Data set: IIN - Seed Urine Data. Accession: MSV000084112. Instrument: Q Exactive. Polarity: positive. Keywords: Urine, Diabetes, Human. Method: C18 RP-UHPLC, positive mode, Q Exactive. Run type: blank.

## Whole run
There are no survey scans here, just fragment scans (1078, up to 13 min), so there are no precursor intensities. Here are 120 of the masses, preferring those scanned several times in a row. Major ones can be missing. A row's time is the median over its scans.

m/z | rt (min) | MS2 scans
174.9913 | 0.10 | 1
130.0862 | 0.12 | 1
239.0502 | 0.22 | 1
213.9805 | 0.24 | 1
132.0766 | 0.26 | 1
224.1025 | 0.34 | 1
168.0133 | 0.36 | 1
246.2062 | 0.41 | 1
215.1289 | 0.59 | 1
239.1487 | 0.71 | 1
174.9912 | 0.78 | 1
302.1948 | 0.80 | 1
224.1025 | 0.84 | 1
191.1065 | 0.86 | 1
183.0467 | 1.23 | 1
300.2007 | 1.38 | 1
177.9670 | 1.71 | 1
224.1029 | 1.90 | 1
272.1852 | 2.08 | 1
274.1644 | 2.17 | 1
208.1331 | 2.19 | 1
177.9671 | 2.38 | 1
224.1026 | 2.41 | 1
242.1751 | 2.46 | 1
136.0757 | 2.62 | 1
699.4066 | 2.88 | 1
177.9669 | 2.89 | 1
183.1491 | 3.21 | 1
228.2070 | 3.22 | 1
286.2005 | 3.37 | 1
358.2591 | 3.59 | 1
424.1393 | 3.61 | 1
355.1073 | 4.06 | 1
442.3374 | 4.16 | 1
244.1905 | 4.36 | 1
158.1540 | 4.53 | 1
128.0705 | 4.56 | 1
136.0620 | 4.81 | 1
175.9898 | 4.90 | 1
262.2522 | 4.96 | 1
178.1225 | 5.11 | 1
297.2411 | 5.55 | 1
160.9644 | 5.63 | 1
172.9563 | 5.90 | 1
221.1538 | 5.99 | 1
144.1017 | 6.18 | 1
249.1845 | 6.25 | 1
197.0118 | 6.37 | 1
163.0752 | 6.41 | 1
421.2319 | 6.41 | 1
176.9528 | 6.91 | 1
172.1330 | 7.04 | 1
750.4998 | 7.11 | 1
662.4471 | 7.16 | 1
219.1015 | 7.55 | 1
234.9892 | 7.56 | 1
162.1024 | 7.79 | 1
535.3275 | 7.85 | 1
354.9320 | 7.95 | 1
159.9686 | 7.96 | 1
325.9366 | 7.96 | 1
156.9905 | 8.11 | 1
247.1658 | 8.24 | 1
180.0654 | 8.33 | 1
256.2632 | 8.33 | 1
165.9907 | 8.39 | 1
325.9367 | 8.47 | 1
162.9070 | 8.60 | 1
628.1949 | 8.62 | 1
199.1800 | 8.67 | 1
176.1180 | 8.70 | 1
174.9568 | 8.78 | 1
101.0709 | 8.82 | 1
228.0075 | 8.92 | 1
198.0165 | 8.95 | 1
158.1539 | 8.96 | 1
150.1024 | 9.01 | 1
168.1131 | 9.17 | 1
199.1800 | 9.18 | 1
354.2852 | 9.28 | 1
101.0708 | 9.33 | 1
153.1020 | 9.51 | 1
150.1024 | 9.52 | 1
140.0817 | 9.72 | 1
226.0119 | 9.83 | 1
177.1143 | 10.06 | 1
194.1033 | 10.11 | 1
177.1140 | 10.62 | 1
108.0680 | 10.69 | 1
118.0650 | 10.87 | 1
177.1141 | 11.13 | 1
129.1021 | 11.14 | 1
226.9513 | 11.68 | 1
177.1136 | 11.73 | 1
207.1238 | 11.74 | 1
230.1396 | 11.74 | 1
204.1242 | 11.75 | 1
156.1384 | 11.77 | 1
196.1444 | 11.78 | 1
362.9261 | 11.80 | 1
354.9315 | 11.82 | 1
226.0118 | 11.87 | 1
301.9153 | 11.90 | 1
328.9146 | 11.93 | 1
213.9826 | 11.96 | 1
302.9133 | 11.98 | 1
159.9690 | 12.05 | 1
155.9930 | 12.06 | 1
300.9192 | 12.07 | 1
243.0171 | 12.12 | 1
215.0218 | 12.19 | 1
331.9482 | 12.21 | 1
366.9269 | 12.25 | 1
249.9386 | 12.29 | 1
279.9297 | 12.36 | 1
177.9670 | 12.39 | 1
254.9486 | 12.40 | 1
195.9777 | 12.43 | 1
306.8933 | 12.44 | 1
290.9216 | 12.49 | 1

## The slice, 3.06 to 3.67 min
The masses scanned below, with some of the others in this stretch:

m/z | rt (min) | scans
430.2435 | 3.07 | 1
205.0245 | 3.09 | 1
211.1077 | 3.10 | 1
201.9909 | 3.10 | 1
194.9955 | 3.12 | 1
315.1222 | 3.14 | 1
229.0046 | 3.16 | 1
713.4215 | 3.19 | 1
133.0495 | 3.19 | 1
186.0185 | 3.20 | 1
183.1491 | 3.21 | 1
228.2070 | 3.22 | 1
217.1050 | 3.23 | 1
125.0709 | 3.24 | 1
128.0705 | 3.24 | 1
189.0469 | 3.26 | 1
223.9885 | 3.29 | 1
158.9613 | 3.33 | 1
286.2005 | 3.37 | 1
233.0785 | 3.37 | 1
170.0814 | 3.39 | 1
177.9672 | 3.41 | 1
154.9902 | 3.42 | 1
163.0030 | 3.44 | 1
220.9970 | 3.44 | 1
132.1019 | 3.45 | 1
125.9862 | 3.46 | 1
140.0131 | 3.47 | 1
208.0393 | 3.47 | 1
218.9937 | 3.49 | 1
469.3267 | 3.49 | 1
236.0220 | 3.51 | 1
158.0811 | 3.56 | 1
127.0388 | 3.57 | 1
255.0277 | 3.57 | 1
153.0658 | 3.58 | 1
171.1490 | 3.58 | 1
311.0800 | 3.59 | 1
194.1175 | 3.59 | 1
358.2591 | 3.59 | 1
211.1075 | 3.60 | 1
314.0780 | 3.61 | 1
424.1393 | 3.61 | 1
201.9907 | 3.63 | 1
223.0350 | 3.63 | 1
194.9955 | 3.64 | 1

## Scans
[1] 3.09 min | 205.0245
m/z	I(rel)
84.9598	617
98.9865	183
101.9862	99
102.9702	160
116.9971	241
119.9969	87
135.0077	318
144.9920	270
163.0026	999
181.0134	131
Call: Probably not a sample metabolite as such: calcium adduct ion, CaC3H9N4O4+.

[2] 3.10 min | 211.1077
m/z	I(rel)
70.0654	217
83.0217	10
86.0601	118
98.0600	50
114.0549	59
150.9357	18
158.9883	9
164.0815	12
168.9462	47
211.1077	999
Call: Tentatively Cyclic-Pro-hyp, O=C1C2CC(O)CN2C(=O)C2CCCN12 or a related isomer (C10H14N2O3, [M+H]+). Likely class: Carboxylic acids and derivatives.
Peak formulas, by exact mass: 70.0654: C4H8N+ | 86.0601: C4H8NO+ | 98.0600: C5H8NO+ | 114.0549: C5H8NO2+ (loss of C5H7NO) | 211.1077: C10H15N2O3+ precursor

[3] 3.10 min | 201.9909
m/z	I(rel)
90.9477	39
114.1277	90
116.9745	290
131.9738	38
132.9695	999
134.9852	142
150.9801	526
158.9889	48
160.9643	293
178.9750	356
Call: Reads as inorganic or metal-containing ion.

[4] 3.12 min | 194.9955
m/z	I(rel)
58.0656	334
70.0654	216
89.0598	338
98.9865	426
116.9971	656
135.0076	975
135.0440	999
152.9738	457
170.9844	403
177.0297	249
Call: Probably not a sample metabolite as such: calcium adduct ion, CaC2H8N4O2Cl+.

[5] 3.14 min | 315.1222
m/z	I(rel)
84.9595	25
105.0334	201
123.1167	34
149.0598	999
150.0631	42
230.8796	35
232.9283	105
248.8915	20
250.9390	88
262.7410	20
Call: Likely formula C18H18O5 ([M+H]+, ion C18H19O5+). Likely class: Furanoid lignans. A better scan would help confirm this.
Peak formulas, by exact mass: 105.0334: C7H5O+ | 149.0598: C9H9O2+
Possible structures for C18H18O5 [M+H]+ (probability): 4-Hydroxyenterolactone, O=C1OCC(Cc2cccc(O)c2)C1Cc1ccc(O)c(O)c1 (0.20) | 4'-Hydroxyenterolactone, O=C1OCC(Cc2ccc(O)c(O)c2)C1Cc1cccc(O)c1 (0.18) | 5-Hydroxyenterolactone, O=C1OCC(Cc2cccc(O)c2)C1Cc1cc(O)cc(O)c1 (0.06) | 2'-Hydroxyenterolactone, O=C1OCC(Cc2cccc(O)c2O)C1Cc1cccc(O)c1 (0.04) | none of these (0.52)

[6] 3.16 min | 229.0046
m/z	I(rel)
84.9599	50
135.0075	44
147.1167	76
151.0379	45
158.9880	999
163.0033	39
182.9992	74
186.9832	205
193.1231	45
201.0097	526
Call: Precursor loses CO to 201.0097. No confident formula. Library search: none.

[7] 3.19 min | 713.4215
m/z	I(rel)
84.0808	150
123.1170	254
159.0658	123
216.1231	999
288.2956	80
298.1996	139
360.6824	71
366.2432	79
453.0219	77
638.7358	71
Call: By mass alone: 123.1170 C9H15+, 84.0808 C5H10N+. No confident formula. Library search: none.

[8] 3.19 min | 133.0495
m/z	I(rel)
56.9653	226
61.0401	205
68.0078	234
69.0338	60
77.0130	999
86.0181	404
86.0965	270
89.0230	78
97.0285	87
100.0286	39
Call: By mass alone: 89.0230 C3H5O3+, 69.0338 C4H5O+. No confident formula. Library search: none.

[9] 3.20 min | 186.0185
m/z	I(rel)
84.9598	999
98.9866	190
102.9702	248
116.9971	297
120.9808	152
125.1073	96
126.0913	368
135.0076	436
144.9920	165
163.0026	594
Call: No confident formula. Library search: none.

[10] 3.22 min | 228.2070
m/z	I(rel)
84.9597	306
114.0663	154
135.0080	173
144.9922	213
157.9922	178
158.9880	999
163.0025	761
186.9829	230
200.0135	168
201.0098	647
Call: By mass alone: 114.0663 C4H8N3O+. No confident formula. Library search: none.

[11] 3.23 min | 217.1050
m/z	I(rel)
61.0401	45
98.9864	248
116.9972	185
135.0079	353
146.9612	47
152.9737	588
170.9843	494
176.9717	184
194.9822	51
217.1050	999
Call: No confident formula. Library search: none.

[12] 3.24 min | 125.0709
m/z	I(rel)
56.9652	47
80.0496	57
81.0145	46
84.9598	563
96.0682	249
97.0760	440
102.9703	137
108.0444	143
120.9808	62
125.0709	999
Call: Likely formula C6H8N2O ([M+H]+, ion C6H9N2O+).
Peak formulas, by exact mass: 80.0496: C5H6N+ (loss of CH3NO) | 97.0760: C5H9N2+ (loss of CO) | 108.0444: C6H6NO+ (loss of NH3) | 125.0709: C6H9N2O+ precursor

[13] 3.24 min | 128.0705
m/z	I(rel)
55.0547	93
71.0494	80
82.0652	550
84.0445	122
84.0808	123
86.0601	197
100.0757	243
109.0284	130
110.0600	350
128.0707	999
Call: Composition C6H10NO2+; not identified further.
Peak formulas, by exact mass: 55.0547: C4H7+ (loss of C2H3NO2) | 71.0494: C4H7O+ (loss of C2H3NO) | 82.0652: C5H8N+ (loss of CH2O2) | 84.0445: C4H6NO+ (loss of C2H4O) | 84.0808: C5H10N+ (loss of CO2) | 86.0601: C4H8NO+ (loss of C2H2O) | 100.0757: C5H10NO+ (loss of CO) | 110.0600: C6H8NO+ (loss of H2O) | 128.0707: C6H10NO2+ precursor

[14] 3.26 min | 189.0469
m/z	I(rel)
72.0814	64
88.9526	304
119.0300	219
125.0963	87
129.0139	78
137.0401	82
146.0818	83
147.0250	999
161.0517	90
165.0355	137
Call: No confident formula. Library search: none.

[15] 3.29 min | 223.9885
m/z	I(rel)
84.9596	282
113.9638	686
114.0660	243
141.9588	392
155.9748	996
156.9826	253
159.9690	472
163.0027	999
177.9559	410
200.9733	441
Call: Reads as inorganic or metal-containing ion.

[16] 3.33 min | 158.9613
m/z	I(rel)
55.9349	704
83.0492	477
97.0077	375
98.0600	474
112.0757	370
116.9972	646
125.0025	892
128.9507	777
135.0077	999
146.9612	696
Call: Reads as salt cluster ion.

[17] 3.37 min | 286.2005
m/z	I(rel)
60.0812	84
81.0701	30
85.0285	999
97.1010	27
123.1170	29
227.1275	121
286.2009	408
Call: Lipid: CAR 8:1 (C15H27NO4, [M+H]+). Double-bond position and branching are not determined.
Peak formulas, by exact mass: 60.0812: C3H10N+ | 85.0285: C4H5O2+ | 227.1275: C12H19O4+ (loss of C3H9N) | 286.2009: C15H28NO4+ precursor

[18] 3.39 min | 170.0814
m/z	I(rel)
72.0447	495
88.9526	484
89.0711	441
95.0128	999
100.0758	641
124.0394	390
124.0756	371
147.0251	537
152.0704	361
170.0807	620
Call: Likely formula C8H11NO3 ([M+H]+, ion C8H12NO3+).
Peak formulas, by exact mass: 72.0447: C3H6NO+ (loss of C5H6O2) | 95.0128: C5H3O2+ (loss of C3H9NO) | 100.0758: C5H10NO+ (loss of C3H2O2) | 124.0394: C6H6NO2+ (loss of C2H6O) | 124.0756: C7H10NO+ (loss of CH2O2) | 152.0704: C8H10NO2+ (loss of H2O) | 170.0807: C8H12NO3+ precursor

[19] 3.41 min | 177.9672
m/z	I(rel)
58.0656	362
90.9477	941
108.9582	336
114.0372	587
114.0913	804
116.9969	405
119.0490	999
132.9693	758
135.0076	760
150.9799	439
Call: Reads as inorganic or metal-containing ion. A better scan would help confirm this.

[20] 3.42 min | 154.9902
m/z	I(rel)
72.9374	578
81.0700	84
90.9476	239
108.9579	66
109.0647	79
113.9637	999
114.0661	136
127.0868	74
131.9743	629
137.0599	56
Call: Reads as inorganic or metal-containing ion.

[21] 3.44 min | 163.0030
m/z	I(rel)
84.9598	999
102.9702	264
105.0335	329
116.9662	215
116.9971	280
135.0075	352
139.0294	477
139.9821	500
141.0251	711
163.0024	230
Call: Composition C8H3O4+; not identified further. May be an in-source fragment. Much of the strong signal is not assigned to this ion.

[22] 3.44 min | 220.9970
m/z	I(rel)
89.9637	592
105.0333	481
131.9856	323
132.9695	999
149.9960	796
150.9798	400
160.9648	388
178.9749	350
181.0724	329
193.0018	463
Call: Reads as inorganic or metal-containing ion.

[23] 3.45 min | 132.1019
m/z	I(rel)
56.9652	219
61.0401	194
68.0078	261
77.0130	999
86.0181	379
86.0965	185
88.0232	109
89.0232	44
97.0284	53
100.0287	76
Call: Likely formula C6H13NO2 ([M+H]+, ion C6H14NO2+). Much of the strong signal is not assigned to this ion.

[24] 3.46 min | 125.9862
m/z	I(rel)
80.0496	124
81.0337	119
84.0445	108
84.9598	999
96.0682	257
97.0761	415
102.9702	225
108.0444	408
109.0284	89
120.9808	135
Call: No confident formula. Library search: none.

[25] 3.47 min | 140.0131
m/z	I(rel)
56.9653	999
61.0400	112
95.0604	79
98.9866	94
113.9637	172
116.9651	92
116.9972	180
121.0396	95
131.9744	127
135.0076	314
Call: No confident formula. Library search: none.

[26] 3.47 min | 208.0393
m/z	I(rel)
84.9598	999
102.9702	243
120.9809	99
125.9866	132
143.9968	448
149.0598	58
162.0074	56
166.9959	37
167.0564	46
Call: Probably not a sample metabolite as such: calcium adduct ion, CaC7H10N3O2+.

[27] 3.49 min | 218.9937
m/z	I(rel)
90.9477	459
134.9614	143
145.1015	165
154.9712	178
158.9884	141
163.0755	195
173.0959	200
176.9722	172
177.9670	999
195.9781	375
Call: Probably not a sample metabolite as such: iron adduct ion, FeC4H9N3O4+.

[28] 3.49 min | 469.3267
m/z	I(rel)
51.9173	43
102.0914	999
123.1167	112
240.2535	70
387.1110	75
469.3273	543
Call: By mass alone: 123.1167 C9H15+, 102.0914 C5H12NO+. Candidate ion formulas, none certain: C25H45N2O6+, score 0.29. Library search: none.

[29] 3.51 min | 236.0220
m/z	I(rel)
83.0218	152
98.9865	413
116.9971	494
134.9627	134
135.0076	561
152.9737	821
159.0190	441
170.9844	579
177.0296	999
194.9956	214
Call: Probably not a sample metabolite as such: calcium adduct ion, CaC7H8N4O3+.

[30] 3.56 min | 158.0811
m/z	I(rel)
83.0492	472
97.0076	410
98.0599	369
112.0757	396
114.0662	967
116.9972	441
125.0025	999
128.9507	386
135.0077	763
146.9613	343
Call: Likely formula C7H11NO3 ([M+H]+, ion C7H12NO3+). Much of the strong signal is not assigned to this ion.

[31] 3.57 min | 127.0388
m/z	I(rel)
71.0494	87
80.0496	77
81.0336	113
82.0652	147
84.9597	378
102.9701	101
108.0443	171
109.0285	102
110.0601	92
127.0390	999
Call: Precursor loses H2O to 109.0285, CH2O2 to 81.0336. By mass alone: 109.0285 C6H5O2+, 81.0336 C5H5O+, 71.0494 C4H7O+. No confident formula. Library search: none.

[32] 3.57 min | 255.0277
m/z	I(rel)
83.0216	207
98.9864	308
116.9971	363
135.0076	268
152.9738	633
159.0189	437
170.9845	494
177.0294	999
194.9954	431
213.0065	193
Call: Candidate ion formulas, none certain: C9H8ClN4O3+, score 0.18. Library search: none.

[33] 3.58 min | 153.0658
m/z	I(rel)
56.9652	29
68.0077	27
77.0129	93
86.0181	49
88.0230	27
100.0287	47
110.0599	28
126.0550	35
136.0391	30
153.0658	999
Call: [M+H]+ of C7H8N2O2, probably N1-Methyl-2-pyridone-5-carboxamide, Cn1cc(C(N)=O)ccc1=O.
Peak formulas, by exact mass: 77.0129: C4HN2+ (loss of C3H8O2) | 110.0599: C6H8NO+ (loss of HNCO) | 126.0550: C6H8NO2+ (loss of HCN) | 136.0391: C7H6NO2+ (loss of NH3) | 153.0658: C7H9N2O2+ precursor
Possible structures for C7H8N2O2 [M+H]+ (probability): N1-Methyl-2-pyridone-5-carboxamide, Cn1cc(C(N)=O)ccc1=O (0.86) | none of these (0.14)

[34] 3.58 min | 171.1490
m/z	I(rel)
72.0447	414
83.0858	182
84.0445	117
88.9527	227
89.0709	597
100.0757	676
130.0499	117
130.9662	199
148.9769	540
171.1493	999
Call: Likely formula C9H18N2O ([M+H]+, ion C9H19N2O+).
Peak formulas, by exact mass: 72.0447: C3H6NO+ (loss of C6H13N) | 83.0858: C6H11+ (loss of C3H8N2O) | 84.0445: C4H6NO+ (loss of C5H13N) | 89.0709: C3H9N2O+ (loss of C6H10) | 100.0757: C5H10NO+ (loss of C4H9N) | 171.1493: C9H19N2O+ precursor

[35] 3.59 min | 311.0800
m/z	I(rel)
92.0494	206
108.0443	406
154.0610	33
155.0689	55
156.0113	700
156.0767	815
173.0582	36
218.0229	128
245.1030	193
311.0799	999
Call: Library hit: Sulfadimethoxine; C12H14N4O4S; [M+H]+; COc1cc(NS(=O)(=O)c2ccc(N)cc2)nc(OC)n1. Ambiguous: Sulfadoxine (COc1ncnc(NS(=O)(=O)c2ccc(N)cc2)c1OC) fits too. Class: Benzenoids > Benzene and substituted derivatives.
Peak formulas, by exact mass: 92.0494: C6H6N+ | 108.0443: C6H6NO+ | 154.0610: C6H8N3O2+ | 156.0113: C6H6NO2S+ | 156.0767: C6H10N3O2+ | 218.0229: C6H8N3O4S+ (loss of C6H7N) | 245.1030: C12H13N4O2+ (loss of H2O2S) | 311.0799: C12H15N4O4S+ precursor

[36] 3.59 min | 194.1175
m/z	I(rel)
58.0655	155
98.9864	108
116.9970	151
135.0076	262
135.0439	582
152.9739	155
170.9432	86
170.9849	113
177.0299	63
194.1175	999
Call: Likely formula C11H15NO2 ([M+H]+, ion C11H16NO2+).

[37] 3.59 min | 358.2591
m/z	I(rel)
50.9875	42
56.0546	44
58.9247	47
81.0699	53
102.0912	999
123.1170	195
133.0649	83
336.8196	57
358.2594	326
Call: Ion formula probably C19H36NO5+.
Peak formulas, by exact mass: 81.0699: C6H9+ | 102.0912: C5H12NO+ | 123.1170: C9H15+ | 133.0649: C9H9O+ | 358.2594: C19H36NO5+ precursor
Possible structures for C19H35NO5 [M+H]+ (probability): CCCCOC(=O)CCC(=O)OC1CC(C)(C)N(CCO)C(C)(C)C1 (in silico) (0.12) | none of these (0.88)

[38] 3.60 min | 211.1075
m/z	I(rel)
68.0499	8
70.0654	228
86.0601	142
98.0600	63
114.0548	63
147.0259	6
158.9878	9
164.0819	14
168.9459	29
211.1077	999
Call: Tentatively Cyclic-Pro-hyp, O=C1C2CC(O)CN2C(=O)C2CCCN12 or a related isomer (C10H14N2O3, [M+H]+). Likely class: Carboxylic acids and derivatives.
Peak formulas, by exact mass: 70.0654: C4H8N+ | 86.0601: C4H8NO+ | 98.0600: C5H8NO+ | 114.0548: C5H8NO2+ (loss of C5H7NO) | 211.1077: C10H15N2O3+ precursor

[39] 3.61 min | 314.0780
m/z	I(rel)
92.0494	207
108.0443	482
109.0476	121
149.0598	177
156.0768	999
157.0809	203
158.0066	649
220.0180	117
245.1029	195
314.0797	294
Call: By mass alone: 156.0768 C6H10N3O2+, 108.0443 C6H6NO+, 92.0494 C6H6N+. No confident formula. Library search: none.

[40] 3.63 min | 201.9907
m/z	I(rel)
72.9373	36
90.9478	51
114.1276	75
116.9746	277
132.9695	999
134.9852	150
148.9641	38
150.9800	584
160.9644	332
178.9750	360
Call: Reads as inorganic or metal-containing ion.

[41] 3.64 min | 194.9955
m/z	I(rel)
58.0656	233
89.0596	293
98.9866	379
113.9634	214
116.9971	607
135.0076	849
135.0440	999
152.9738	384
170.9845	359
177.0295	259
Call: Probably not a sample metabolite as such: calcium adduct ion, CaC2H8N4O2Cl+.

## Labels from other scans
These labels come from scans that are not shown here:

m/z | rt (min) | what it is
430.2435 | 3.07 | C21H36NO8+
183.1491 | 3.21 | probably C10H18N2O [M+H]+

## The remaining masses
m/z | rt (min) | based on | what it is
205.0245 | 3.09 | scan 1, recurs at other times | probably a calcium adduct ion (perhaps background, or a peak's tail)
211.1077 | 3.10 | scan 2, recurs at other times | tentatively Cyclic-Pro-hyp or an isomer, C10H14N2O3 [M+H]+ (perhaps background, or a peak's tail)
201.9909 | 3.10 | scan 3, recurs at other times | probably an inorganic or metal-containing ion (perhaps background, or a peak's tail)
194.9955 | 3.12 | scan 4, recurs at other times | probably a calcium adduct ion (perhaps background, or a peak's tail)
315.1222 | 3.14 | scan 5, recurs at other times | probably C18H18O5 [M+H]+ (perhaps background, or a peak's tail)
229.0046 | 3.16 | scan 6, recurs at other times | unlabelled (perhaps background, or a peak's tail)
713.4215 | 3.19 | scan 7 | unlabelled
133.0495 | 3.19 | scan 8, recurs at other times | unlabelled (perhaps background, or a peak's tail)
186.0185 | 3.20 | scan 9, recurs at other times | unlabelled (perhaps background, or a peak's tail)
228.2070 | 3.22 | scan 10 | unlabelled
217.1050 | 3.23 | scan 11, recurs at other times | unlabelled (perhaps background, or a peak's tail)
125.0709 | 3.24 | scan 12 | probably C6H8N2O [M+H]+
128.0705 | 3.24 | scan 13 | C6H10NO2+
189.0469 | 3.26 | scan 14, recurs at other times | unlabelled (perhaps background, or a peak's tail)
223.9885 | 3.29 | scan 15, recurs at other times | probably an inorganic or metal-containing ion (perhaps background, or a peak's tail)
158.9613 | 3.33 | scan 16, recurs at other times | probably a salt cluster ion (perhaps background, or a peak's tail)
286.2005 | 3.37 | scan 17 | CAR 8:1, C15H27NO4 [M+H]+
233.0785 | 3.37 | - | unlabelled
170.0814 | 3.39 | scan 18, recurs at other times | probably C8H11NO3 [M+H]+ (perhaps background, or a peak's tail)
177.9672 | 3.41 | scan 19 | probably an inorganic or metal-containing ion
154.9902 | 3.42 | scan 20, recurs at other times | probably an inorganic or metal-containing ion (perhaps background, or a peak's tail)
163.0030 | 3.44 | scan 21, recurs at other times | probably C8H3O4+ (the spectrum may be mixed) (perhaps background, or a peak's tail)
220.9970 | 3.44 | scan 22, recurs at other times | probably an inorganic or metal-containing ion (perhaps background, or a peak's tail)
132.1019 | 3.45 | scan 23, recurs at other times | probably C6H13NO2 [M+H]+ (the spectrum may be mixed) (perhaps background, or a peak's tail)
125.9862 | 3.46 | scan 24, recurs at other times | unlabelled (perhaps background, or a peak's tail)
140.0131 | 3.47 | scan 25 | unlabelled
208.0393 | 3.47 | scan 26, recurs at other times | probably a calcium adduct ion (perhaps background, or a peak's tail)
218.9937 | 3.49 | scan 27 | probably an iron adduct ion
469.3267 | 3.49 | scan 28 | unlabelled
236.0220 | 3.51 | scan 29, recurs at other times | probably a calcium adduct ion (perhaps background, or a peak's tail)
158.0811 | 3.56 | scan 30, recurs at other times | probably C7H11NO3 [M+H]+ (the spectrum may be mixed) (perhaps background, or a peak's tail)
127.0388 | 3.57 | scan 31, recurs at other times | unlabelled (perhaps background, or a peak's tail)
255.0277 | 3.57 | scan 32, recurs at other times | unlabelled (perhaps background, or a peak's tail)
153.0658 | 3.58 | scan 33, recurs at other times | likely N1-Methyl-2-pyridone-5-carboxamide, C7H8N2O2 [M+H]+ (perhaps background, or a peak's tail)
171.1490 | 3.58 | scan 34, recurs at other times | probably C9H18N2O [M+H]+ (perhaps background, or a peak's tail)
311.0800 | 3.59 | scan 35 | putatively Sulfadimethoxine or an isomer, C12H14N4O4S [M+H]+, often an added standard
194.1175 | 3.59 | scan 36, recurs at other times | probably C11H15NO2 [M+H]+ (perhaps background, or a peak's tail)
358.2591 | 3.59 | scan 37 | tentatively C19H36NO5+
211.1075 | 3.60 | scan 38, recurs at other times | tentatively Cyclic-Pro-hyp or an isomer, C10H14N2O3 [M+H]+ (perhaps background, or a peak's tail)
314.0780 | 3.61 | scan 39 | unlabelled
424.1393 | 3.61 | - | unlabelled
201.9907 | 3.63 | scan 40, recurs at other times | probably an inorganic or metal-containing ion (perhaps background, or a peak's tail)
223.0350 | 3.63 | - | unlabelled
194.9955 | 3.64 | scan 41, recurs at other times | probably a calcium adduct ion (perhaps background, or a peak's tail)